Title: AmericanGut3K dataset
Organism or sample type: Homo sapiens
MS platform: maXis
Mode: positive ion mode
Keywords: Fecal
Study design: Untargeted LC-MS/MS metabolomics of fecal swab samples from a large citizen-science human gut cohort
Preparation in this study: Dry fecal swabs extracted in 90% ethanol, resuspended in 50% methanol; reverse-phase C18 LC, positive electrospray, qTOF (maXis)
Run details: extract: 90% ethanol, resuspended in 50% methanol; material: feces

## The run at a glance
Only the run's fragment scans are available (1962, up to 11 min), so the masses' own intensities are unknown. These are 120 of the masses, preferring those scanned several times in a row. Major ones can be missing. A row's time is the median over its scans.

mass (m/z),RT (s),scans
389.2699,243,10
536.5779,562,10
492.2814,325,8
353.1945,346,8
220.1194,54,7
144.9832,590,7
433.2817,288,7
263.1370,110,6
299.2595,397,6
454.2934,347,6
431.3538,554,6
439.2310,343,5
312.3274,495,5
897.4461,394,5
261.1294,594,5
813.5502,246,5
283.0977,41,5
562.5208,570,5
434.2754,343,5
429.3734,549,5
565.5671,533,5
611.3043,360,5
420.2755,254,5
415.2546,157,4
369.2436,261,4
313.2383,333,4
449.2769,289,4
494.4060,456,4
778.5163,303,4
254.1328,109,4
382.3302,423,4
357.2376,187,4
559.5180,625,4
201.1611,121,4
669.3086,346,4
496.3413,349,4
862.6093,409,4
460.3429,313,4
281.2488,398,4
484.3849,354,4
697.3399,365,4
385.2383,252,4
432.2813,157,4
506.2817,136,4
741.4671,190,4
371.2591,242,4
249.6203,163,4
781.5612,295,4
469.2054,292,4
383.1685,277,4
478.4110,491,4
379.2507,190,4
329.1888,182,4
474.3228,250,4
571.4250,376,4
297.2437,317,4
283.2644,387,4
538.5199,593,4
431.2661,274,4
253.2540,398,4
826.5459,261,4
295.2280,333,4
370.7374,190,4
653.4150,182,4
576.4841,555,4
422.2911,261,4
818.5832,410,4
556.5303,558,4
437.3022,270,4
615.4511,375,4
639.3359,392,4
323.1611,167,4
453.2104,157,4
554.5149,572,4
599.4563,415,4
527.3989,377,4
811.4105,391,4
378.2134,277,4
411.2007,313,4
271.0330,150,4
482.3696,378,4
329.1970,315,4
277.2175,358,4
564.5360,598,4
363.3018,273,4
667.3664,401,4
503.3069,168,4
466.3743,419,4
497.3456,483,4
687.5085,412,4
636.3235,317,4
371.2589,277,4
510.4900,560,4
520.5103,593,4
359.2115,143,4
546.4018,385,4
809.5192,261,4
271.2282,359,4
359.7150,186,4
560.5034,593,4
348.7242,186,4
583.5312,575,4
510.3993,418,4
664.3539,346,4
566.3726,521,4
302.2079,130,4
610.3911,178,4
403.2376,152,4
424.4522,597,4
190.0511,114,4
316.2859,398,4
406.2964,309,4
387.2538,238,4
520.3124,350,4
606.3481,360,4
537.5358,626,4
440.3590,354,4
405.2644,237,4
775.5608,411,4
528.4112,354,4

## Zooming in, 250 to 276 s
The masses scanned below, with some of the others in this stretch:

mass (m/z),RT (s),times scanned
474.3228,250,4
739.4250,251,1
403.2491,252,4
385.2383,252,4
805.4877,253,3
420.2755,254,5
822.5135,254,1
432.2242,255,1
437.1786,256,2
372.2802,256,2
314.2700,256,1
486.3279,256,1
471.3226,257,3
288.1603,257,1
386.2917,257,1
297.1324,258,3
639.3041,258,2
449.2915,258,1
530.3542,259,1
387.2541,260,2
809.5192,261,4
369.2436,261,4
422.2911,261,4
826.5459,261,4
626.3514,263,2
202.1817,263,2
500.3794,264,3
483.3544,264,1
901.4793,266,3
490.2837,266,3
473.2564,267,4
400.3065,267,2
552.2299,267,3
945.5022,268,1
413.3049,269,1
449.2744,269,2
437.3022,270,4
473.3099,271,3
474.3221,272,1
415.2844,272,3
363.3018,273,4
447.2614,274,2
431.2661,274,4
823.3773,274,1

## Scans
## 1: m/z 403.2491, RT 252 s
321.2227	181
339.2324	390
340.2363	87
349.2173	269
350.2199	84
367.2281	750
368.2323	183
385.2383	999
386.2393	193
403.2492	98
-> [M+H]+ of Dehydrocholic acid (C24H34O5); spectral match. CC(CCC(=O)O)C1CCC2C3C(=O)CC4CC(=O)CCC4(C)C3CC(=O)C12C. Belongs to Steroids and steroid derivatives.
Peak assignments: m/z 403.2492 C24H35O5+ (precursor); m/z 385.2383 C24H33O4+ (H2O lost); m/z 367.2281 C24H31O3+ (2 H2O lost); m/z 349.2173 C24H29O2+ (3 H2O lost); m/z 339.2324 C23H31O2+ (CH2O2 + H2O lost); m/z 321.2227 C23H29O+

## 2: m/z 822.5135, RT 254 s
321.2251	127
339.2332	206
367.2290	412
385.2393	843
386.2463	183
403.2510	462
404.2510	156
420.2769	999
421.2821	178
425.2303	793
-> Appears at about the same time as scan 1, and the two masses fit one molecule, C24H34O5, as [M+H]+ there and [2M+NH4]+ here. [2M+NH4]+ of C24H34O5; a weak lead is Dehydrocholic acid, CC(CCC(=O)O)C1CCC2C3C(=O)CC4CC(=O)CCC4(C)C3CC(=O)C12C or something close to it. This ion alone may not settle the call. (p = 0.64).
Peak assignments: m/z 425.2303 C33H29+; m/z 420.2769 C24H38NO5+; m/z 403.2510 C24H35O5+; m/z 385.2393 C24H33O4+; m/z 367.2290 C24H31O3+; m/z 339.2332 C23H31O2+; m/z 321.2251 C23H29O+

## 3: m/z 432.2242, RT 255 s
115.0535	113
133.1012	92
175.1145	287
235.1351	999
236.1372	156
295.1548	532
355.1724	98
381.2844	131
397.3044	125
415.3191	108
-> Likely formula C20H30O9 ([M+NH4]+, ion C20H34NO9+). (p = 0.91). Likely class: Carboxylic acids and derivatives.
Candidates for C20H30O9 [M+NH4]+, with the chance of each: C=C(CCOC(C)=O)CC1CC(OC(C)=O)C(OC(C)=O)C(CCOC(C)=O)O1 (0.13); CC(=O)OC(C)C(OC(C)=O)C(OC(C)=O)C(CCC1CCCC1=O)OC(C)=O (in silico) (0.03); something else (0.84)
Peak assignments: m/z 295.1548 C16H23O5+; m/z 235.1351 C14H19O3+; m/z 175.1145 C12H15O+; m/z 115.0535 C9H7+

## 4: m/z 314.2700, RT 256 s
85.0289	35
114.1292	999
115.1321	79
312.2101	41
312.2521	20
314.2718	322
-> Best ion formula, uncertain: C18H36NO3+. This ion alone may not settle the call. (p = 0.72)

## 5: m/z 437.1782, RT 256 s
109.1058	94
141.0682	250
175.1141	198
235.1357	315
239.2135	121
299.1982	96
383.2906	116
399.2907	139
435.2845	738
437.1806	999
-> Comes out with scan 3, and together they fit one molecule, C20H30O9, as [M+NH4]+ there and [M+Na]+ here. The ion is then C20H30NaO9+.

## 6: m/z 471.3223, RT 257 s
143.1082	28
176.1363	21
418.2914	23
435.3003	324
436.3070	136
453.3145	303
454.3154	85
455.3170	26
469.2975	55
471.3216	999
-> Best ion formula, uncertain: C28H43N2O4+. (p = 0.70).
Candidates for C28H42N2O4 [M+H]+, with the chance of each: CC(O)C12Cc3c(CO)c(CO)nn3CC1CC1C3CC=C4CC(O)CCC4(C)C3CCC12C (0.20); something else (0.80)
Peak assignments: m/z 471.3216 C28H43N2O4+ (precursor); m/z 453.3145 C28H41N2O3+ (H2O lost); m/z 435.3003 C28H39N2O2+ (2 H2O lost); m/z 143.1082 C8H15O2+

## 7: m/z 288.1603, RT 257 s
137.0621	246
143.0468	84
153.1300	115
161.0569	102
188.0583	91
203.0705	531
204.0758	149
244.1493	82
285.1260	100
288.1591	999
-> Likely formula C17H21NO3 ([M+H]+, ion C17H22NO3+).

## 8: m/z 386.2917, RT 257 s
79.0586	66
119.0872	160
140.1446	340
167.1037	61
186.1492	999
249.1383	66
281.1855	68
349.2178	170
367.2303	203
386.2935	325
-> Best ion formula, uncertain: C21H40NO5+. A better scan would help confirm this. (p = 0.70).
Peak assignments: m/z 386.2935 C21H40NO5+ (precursor); m/z 186.1492 C10H20NO2+; m/z 140.1446 C9H18N+; m/z 119.0872 C9H11+

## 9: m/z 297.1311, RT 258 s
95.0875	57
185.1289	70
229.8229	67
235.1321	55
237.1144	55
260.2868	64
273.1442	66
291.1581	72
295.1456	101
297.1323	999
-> Best ion formula, uncertain: C13H22NaO6+. A better scan would help confirm this.

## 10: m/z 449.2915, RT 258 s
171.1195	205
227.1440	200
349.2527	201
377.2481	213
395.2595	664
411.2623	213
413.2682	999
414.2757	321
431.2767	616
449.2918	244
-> Best ion formula, uncertain: C26H41O6+. (p = 0.83).
Candidates for C26H40O6 [M+H]+, with the chance of each: CC(=O)C1(O)CC2CC(O)CCC2(C)C2CC(=O)C3(C)C(C(C)CCC(=O)O)CCC3C21 (0.07); CC(CCC(=O)O)C1CCC2C3C(O)CC4CC5(CCC4(C)C3CC(=O)C12C)OCCO5 (0.04); something else (0.89)
Peak assignments: m/z 449.2918 C26H41O6+ (precursor); m/z 413.2682 C26H37O4+ (2 H2O lost); m/z 395.2595 C26H35O3+ (3 H2O lost); m/z 377.2481 C26H33O2+; m/z 349.2527 C25H33O+; m/z 227.1440 C16H19O+; m/z 171.1195 C13H15+

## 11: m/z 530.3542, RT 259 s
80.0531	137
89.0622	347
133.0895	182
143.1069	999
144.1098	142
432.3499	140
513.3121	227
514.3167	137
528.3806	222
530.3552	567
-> Ion formula C24H52NO11+; adduct and structure open. A better scan would help confirm this.

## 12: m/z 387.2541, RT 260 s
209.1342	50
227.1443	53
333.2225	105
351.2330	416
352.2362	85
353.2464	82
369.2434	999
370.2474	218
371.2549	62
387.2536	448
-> Ion formula C24H35O4+; adduct and structure open. Possibly formed in the source. (p = 0.99).
Peak assignments: m/z 387.2536 C24H35O4+ (precursor); m/z 369.2434 C24H33O3+ (H2O lost); m/z 351.2330 C24H31O2+ (2 H2O lost); m/z 333.2225 C24H29O+ (3 H2O lost); m/z 227.1443 C16H19O+; m/z 209.1342 C16H17+

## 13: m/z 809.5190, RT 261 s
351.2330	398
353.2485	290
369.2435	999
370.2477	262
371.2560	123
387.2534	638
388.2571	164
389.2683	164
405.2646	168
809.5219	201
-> Ion formula C48H73O10+; adduct and structure open. (p = 0.96). Likely class: Steroids and steroid derivatives.
Peak assignments: m/z 809.5219 C48H73O10+ (precursor); m/z 405.2646 C24H37O5+; m/z 389.2683 C24H37O4+; m/z 387.2534 C24H35O4+; m/z 369.2435 C24H33O3+; m/z 353.2485 C24H33O2+; m/z 351.2330 C24H31O2+

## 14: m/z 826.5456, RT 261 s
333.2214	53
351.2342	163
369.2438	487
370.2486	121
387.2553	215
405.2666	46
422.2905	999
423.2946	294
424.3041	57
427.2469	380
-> [2M+NH4]+ of C24H36O5; a weak lead is 3a-7,12-diketo-cholanic-acid, CC(CCC(=O)O)C1CCC2C3C(=O)CC4CC(O)CCC4(C)C3CC(=O)C12C or something close to it. This ion alone may not settle the call. (p = 0.67).
Peak assignments: m/z 424.3041 C31H38N+; m/z 405.2666 C24H37O5+; m/z 387.2553 C24H35O4+; m/z 369.2438 C24H33O3+; m/z 351.2342 C24H31O2+; m/z 333.2214 C24H29O+

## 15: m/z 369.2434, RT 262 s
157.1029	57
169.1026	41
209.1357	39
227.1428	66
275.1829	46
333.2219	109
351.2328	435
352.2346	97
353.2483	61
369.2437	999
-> Elutes with scan 14, and the two masses fit one molecule, C24H36O5, as [2M+NH4]+ there and [M+H-2H2O]+ here. The ion is then C24H33O3+.
Peak assignments: m/z 369.2437 C24H33O3+ (precursor); m/z 351.2328 C24H31O2+ (H2O lost); m/z 333.2219 C24H29O+ (2 H2O lost); m/z 275.1829 C21H23+; m/z 227.1428 C16H19O+; m/z 209.1357 C16H17+; m/z 169.1026 C13H13+; m/z 157.1029 C12H13+

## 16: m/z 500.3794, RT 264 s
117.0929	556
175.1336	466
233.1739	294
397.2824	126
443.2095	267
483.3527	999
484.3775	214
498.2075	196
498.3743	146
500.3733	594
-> Losses from the precursor: NH3 to 483.3527. By mass alone: 117.0929 C6H13O2+. No formula scored well. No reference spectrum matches.

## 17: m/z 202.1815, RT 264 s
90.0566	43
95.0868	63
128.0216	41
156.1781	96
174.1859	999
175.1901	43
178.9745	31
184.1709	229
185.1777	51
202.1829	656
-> Likely formula C11H23NO2 ([M+H]+, ion C11H24NO2+). (p = 0.96).
Candidates for C11H23NO2 [M+H]+, with the chance of each: CCCCCCCCN(C=O)CCO (in silico) (0.18); something else (0.82)
Peak assignments: m/z 202.1829 C11H24NO2+ (precursor); m/z 184.1709 C11H22NO+ (H2O lost); m/z 174.1859 C10H24NO+ (CO lost); m/z 95.0868 C7H11+; m/z 90.0566 C3H8NO2+

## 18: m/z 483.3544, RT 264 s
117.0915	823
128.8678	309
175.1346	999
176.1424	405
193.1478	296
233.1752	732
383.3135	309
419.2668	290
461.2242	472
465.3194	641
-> Tentatively PPG (8), CC(O)COC(C)COC(C)COC(C)COC(C)COC(C)COC(C)COC(C)CO (C24H50O9, [M+H]+).

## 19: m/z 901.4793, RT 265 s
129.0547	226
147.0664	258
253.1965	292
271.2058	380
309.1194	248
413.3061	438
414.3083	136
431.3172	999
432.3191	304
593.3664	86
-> [M+H]+ of C45H72O18; a weak lead is CC1OC(OC2C(OC3CCC4(C)C(=CCC5C4CCC4(C)C5CC5OC6(CCC(CO)CO6)C(C)C54)C3)OC(CO)C(O)C2OC2OC(CO)C(O)C(O)C2O)C(O)C(O)C1O or something close to it. (p = 0.52). Likely class: Steroids and steroid derivatives.
Peak assignments: m/z 431.3172 C27H43O4+; m/z 413.3061 C27H41O3+; m/z 309.1194 C12H21O9+; m/z 271.2058 C19H27O+; m/z 253.1965 C19H25+; m/z 147.0664 C6H11O4+; m/z 129.0547 C6H9O3+

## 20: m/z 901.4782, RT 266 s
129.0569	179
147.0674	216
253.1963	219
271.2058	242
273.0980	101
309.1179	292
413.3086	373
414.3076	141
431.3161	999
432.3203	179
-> [M+H]+ of C45H72O18; a weak lead is CC1OC(OC2C(OC3CCC4(C)C(=CCC5C4CCC4(C)C5CC5OC6(CCC(CO)CO6)C(C)C54)C3)OC(CO)C(O)C2OC2OC(CO)C(O)C(O)C2O)C(O)C(O)C1O or something close to it. (p = 0.52).
Peak assignments: m/z 431.3161 C27H43O4+; m/z 413.3086 C27H41O3+; m/z 309.1179 C12H21O9+; m/z 273.0980 C12H17O7+; m/z 271.2058 C19H27O+; m/z 253.1963 C19H25+; m/z 147.0674 C6H11O4+; m/z 129.0569 C6H9O3+

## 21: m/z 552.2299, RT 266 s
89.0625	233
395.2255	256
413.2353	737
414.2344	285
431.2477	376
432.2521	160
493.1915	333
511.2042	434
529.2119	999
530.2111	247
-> No formula scored well. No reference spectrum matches.

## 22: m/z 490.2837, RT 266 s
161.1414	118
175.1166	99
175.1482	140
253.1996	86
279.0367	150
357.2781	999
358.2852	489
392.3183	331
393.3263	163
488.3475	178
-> Best ion formula, uncertain: C27H40NO7+. A better scan would help confirm this. (p = 0.79).
Peak assignments: m/z 357.2781 C24H37O2+; m/z 175.1482 C13H19+

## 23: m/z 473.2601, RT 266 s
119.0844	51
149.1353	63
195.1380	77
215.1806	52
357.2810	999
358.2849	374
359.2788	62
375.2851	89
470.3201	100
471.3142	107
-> Ion formula C24H41O7S+; adduct and structure open. A better scan would help confirm this.

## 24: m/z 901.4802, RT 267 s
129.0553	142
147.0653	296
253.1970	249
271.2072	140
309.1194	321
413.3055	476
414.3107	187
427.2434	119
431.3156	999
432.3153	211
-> [M+H]+ of C45H72O18; a weak lead is CC1OC(OC2C(OC3CCC4(C)C(=CCC5C4CCC4(C)C5CC5OC6(CCC(CO)CO6)C(C)C54)C3)OC(CO)C(O)C2OC2OC(CO)C(O)C(O)C2O)C(O)C(O)C1O or something close to it. (p = 0.52). Likely class: Steroids and steroid derivatives.
Peak assignments: m/z 431.3156 C27H43O4+; m/z 427.2434 C33H31+; m/z 413.3055 C27H41O3+; m/z 309.1194 C12H21O9+; m/z 271.2072 C19H27O+; m/z 253.1970 C19H25+; m/z 147.0653 C6H11O4+; m/z 129.0553 C6H9O3+

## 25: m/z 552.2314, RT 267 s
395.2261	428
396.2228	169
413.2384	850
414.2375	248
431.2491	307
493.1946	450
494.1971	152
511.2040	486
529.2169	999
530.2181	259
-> No formula scored well. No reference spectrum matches.

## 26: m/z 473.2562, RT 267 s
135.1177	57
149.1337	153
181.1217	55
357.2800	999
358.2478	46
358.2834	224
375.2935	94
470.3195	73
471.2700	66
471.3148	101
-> Ion formula C24H41O7S+; adduct and structure open. A better scan would help confirm this.

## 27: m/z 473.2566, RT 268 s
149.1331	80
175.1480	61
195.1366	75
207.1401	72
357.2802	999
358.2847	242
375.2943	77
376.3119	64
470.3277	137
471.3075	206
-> Ion formula C24H41O7S+; adduct and structure open. A better scan would help confirm this.

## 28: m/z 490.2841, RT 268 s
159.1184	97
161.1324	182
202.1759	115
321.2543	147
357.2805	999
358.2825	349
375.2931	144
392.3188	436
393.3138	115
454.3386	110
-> Ion formula C24H44NO7S+; adduct and structure open. (p = 0.90). Likely class: Steroids and steroid derivatives.
Peak assignments: m/z 392.3188 C24H42NO3+ (H2O4S lost); m/z 375.2931 C21H43O3S+; m/z 161.1324 C12H17+; m/z 159.1184 C12H15+

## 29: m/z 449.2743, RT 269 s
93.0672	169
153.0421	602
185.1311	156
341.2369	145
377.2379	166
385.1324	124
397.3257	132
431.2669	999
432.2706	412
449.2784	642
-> Losses from the precursor: H2O to 431.2669. No formula scored well. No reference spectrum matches.

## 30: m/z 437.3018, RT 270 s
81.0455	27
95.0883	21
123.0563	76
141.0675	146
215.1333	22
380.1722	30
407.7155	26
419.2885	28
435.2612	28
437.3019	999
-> Best ion formula, uncertain: C27H42NaO3+. This ion alone may not settle the call.

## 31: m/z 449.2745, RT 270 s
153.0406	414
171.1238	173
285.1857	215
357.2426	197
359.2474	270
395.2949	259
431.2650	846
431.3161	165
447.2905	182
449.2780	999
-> Losses from the precursor: H2O to 431.2650. No formula scored well. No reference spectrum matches.

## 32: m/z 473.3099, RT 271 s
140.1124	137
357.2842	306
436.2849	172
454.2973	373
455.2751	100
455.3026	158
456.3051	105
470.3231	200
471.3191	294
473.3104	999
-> No formula scored well. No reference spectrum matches.

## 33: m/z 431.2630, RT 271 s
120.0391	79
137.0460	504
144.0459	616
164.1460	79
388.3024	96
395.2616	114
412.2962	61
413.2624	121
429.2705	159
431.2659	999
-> By mass alone: 164.1460 C11H18N+. No formula scored well. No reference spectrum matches.

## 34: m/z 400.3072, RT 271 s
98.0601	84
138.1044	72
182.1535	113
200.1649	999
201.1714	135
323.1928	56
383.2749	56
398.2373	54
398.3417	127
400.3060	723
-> Best ion formula, uncertain: C22H42NO5+. (p = 0.57).
Peak assignments: m/z 400.3060 C22H42NO5+ (precursor); m/z 200.1649 C11H22NO2+; m/z 182.1535 C11H20NO+; m/z 98.0601 C5H8NO+

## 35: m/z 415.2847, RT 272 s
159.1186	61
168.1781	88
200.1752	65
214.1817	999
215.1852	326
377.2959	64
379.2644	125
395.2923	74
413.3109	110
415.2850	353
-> Best ion formula, uncertain: C26H39O4+. A better scan would help confirm this.

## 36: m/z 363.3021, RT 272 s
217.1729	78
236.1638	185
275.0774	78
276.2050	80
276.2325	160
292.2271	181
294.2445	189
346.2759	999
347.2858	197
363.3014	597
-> Best ion formula, uncertain: C22H39N2O2+. (p = 0.81).
Peak assignments: m/z 363.3014 C22H39N2O2+ (precursor); m/z 346.2759 C22H36NO2+ (NH3 lost); m/z 294.2445 C18H32NO2+ (C4H7N lost); m/z 292.2271 C18H30NO2+ (C4H9N lost); m/z 276.2325 C18H30NO+ (C4H9NO lost); m/z 217.1729 C14H21N2+

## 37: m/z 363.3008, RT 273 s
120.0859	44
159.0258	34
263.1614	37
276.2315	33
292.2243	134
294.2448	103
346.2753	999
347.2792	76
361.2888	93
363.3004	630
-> Best ion formula, uncertain: C22H39N2O2+. A better scan would help confirm this. (p = 0.80).
Peak assignments: m/z 363.3004 C22H39N2O2+ (precursor); m/z 346.2753 C22H36NO2+ (NH3 lost); m/z 294.2448 C18H32NO2+ (C4H7N lost)

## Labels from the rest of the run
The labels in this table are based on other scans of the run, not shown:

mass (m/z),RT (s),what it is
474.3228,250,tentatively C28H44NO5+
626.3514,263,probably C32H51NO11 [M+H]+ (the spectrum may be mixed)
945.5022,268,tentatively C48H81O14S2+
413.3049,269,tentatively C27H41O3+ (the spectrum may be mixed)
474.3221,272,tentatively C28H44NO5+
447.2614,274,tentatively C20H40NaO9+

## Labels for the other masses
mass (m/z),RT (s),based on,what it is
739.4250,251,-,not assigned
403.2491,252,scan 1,"putatively Dehydrocholic acid, C24H34O5 [M+H]+"
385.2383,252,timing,probably [M+H-H2O]+ of the molecule that gives 403.2491 (putatively Dehydrocholic acid)
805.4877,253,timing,probably [2M+H]+ of the molecule that gives 403.2491 (putatively Dehydrocholic acid)
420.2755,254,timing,probably [M+NH4]+ of the molecule that gives 403.2491 (putatively Dehydrocholic acid)
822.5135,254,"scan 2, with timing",probably [2M+NH4]+ of the molecule that gives 403.2491 (putatively Dehydrocholic acid)
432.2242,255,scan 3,probably C20H30O9 [M+NH4]+
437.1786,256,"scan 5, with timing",probably [M+Na]+ of the molecule that gives 432.2242 (C20H30O9)
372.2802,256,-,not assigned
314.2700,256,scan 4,tentatively C18H36NO3+
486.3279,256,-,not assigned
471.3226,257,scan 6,tentatively C28H43N2O4+
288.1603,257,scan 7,probably C17H21NO3 [M+H]+
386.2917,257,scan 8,tentatively C21H40NO5+
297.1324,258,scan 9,tentatively C13H22NaO6+
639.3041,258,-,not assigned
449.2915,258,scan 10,tentatively C26H41O6+
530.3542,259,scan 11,probably C24H52NO11+
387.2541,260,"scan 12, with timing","probably [M+H-H2O]+ of the molecule that gives 826.5459 (tentatively 3a-7,12-diketo-cholanic-acid or an isomer)"
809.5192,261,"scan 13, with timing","probably [2M+H]+ of the molecule that gives 826.5459 (tentatively 3a-7,12-diketo-cholanic-acid or an isomer)"
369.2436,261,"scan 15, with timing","probably [M+H-2H2O]+ of the molecule that gives 826.5459 (tentatively 3a-7,12-diketo-cholanic-acid or an isomer)"
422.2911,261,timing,"probably [M+NH4]+ of the molecule that gives 826.5459 (tentatively 3a-7,12-diketo-cholanic-acid or an isomer)"
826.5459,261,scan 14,"tentatively 3a-7,12-diketo-cholanic-acid or an isomer, C24H36O5 [2M+NH4]+"
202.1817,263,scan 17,probably C11H23NO2 [M+H]+
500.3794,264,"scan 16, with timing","probably [M+NH4]+ of the molecule that gives 483.3544 (tentatively PPG (8)), usually a lab contaminant"
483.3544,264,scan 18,"tentatively PPG (8), C24H50O9 [M+H]+, usually a lab contaminant"
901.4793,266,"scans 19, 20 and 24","tentatively CC1OC(OC2C(OC3CCC4(C)C(=CCC5C4CCC4(C)C5CC5OC6(CCC(CO)CO6)C(C)C54)C3)OC(CO)C(O)C2OC2OC(CO)C(O)C(O)C2O)C(O)C(O)C1O or an isomer, C45H72O18 [M+H]+"
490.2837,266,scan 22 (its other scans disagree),tentatively C27H40NO7+
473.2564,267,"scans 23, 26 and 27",probably C24H41O7S+
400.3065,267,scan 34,tentatively C22H42NO5+
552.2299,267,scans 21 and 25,not assigned
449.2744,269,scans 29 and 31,not assigned
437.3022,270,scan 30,tentatively C27H42NaO3+
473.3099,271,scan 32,not assigned
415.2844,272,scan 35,tentatively C26H39O4+
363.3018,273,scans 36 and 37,tentatively C22H39N2O2+
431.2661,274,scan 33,not assigned
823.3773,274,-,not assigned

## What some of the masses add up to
- At 252 s, 5 masses probably come from one molecule, putatively Dehydrocholic acid (C24H34O5): 403.2491 [M+H]+, 420.2755 [M+NH4]+, 385.2383 [M+H-H2O]+, 805.4877 [2M+H]+ and 822.5135 [2M+NH4]+.
- At 255 s, 2 masses probably come from one molecule, C20H30O9: 432.2242 [M+NH4]+ and 437.1786 [M+Na]+.
- At 261 s, 5 masses probably come from one molecule, tentatively 3a-7,12-diketo-cholanic-acid or an isomer (C24H36O5): 826.5459 [2M+NH4]+, 422.2911 [M+NH4]+, 387.2541 [M+H-H2O]+, 369.2436 [M+H-2H2O]+ and 809.5192 [2M+H]+.
- At 264 s, 2 masses probably come from one molecule, tentatively PPG (8) (C24H50O9), usually a lab contaminant: 483.3544 [M+H]+ and 500.3794 [M+NH4]+.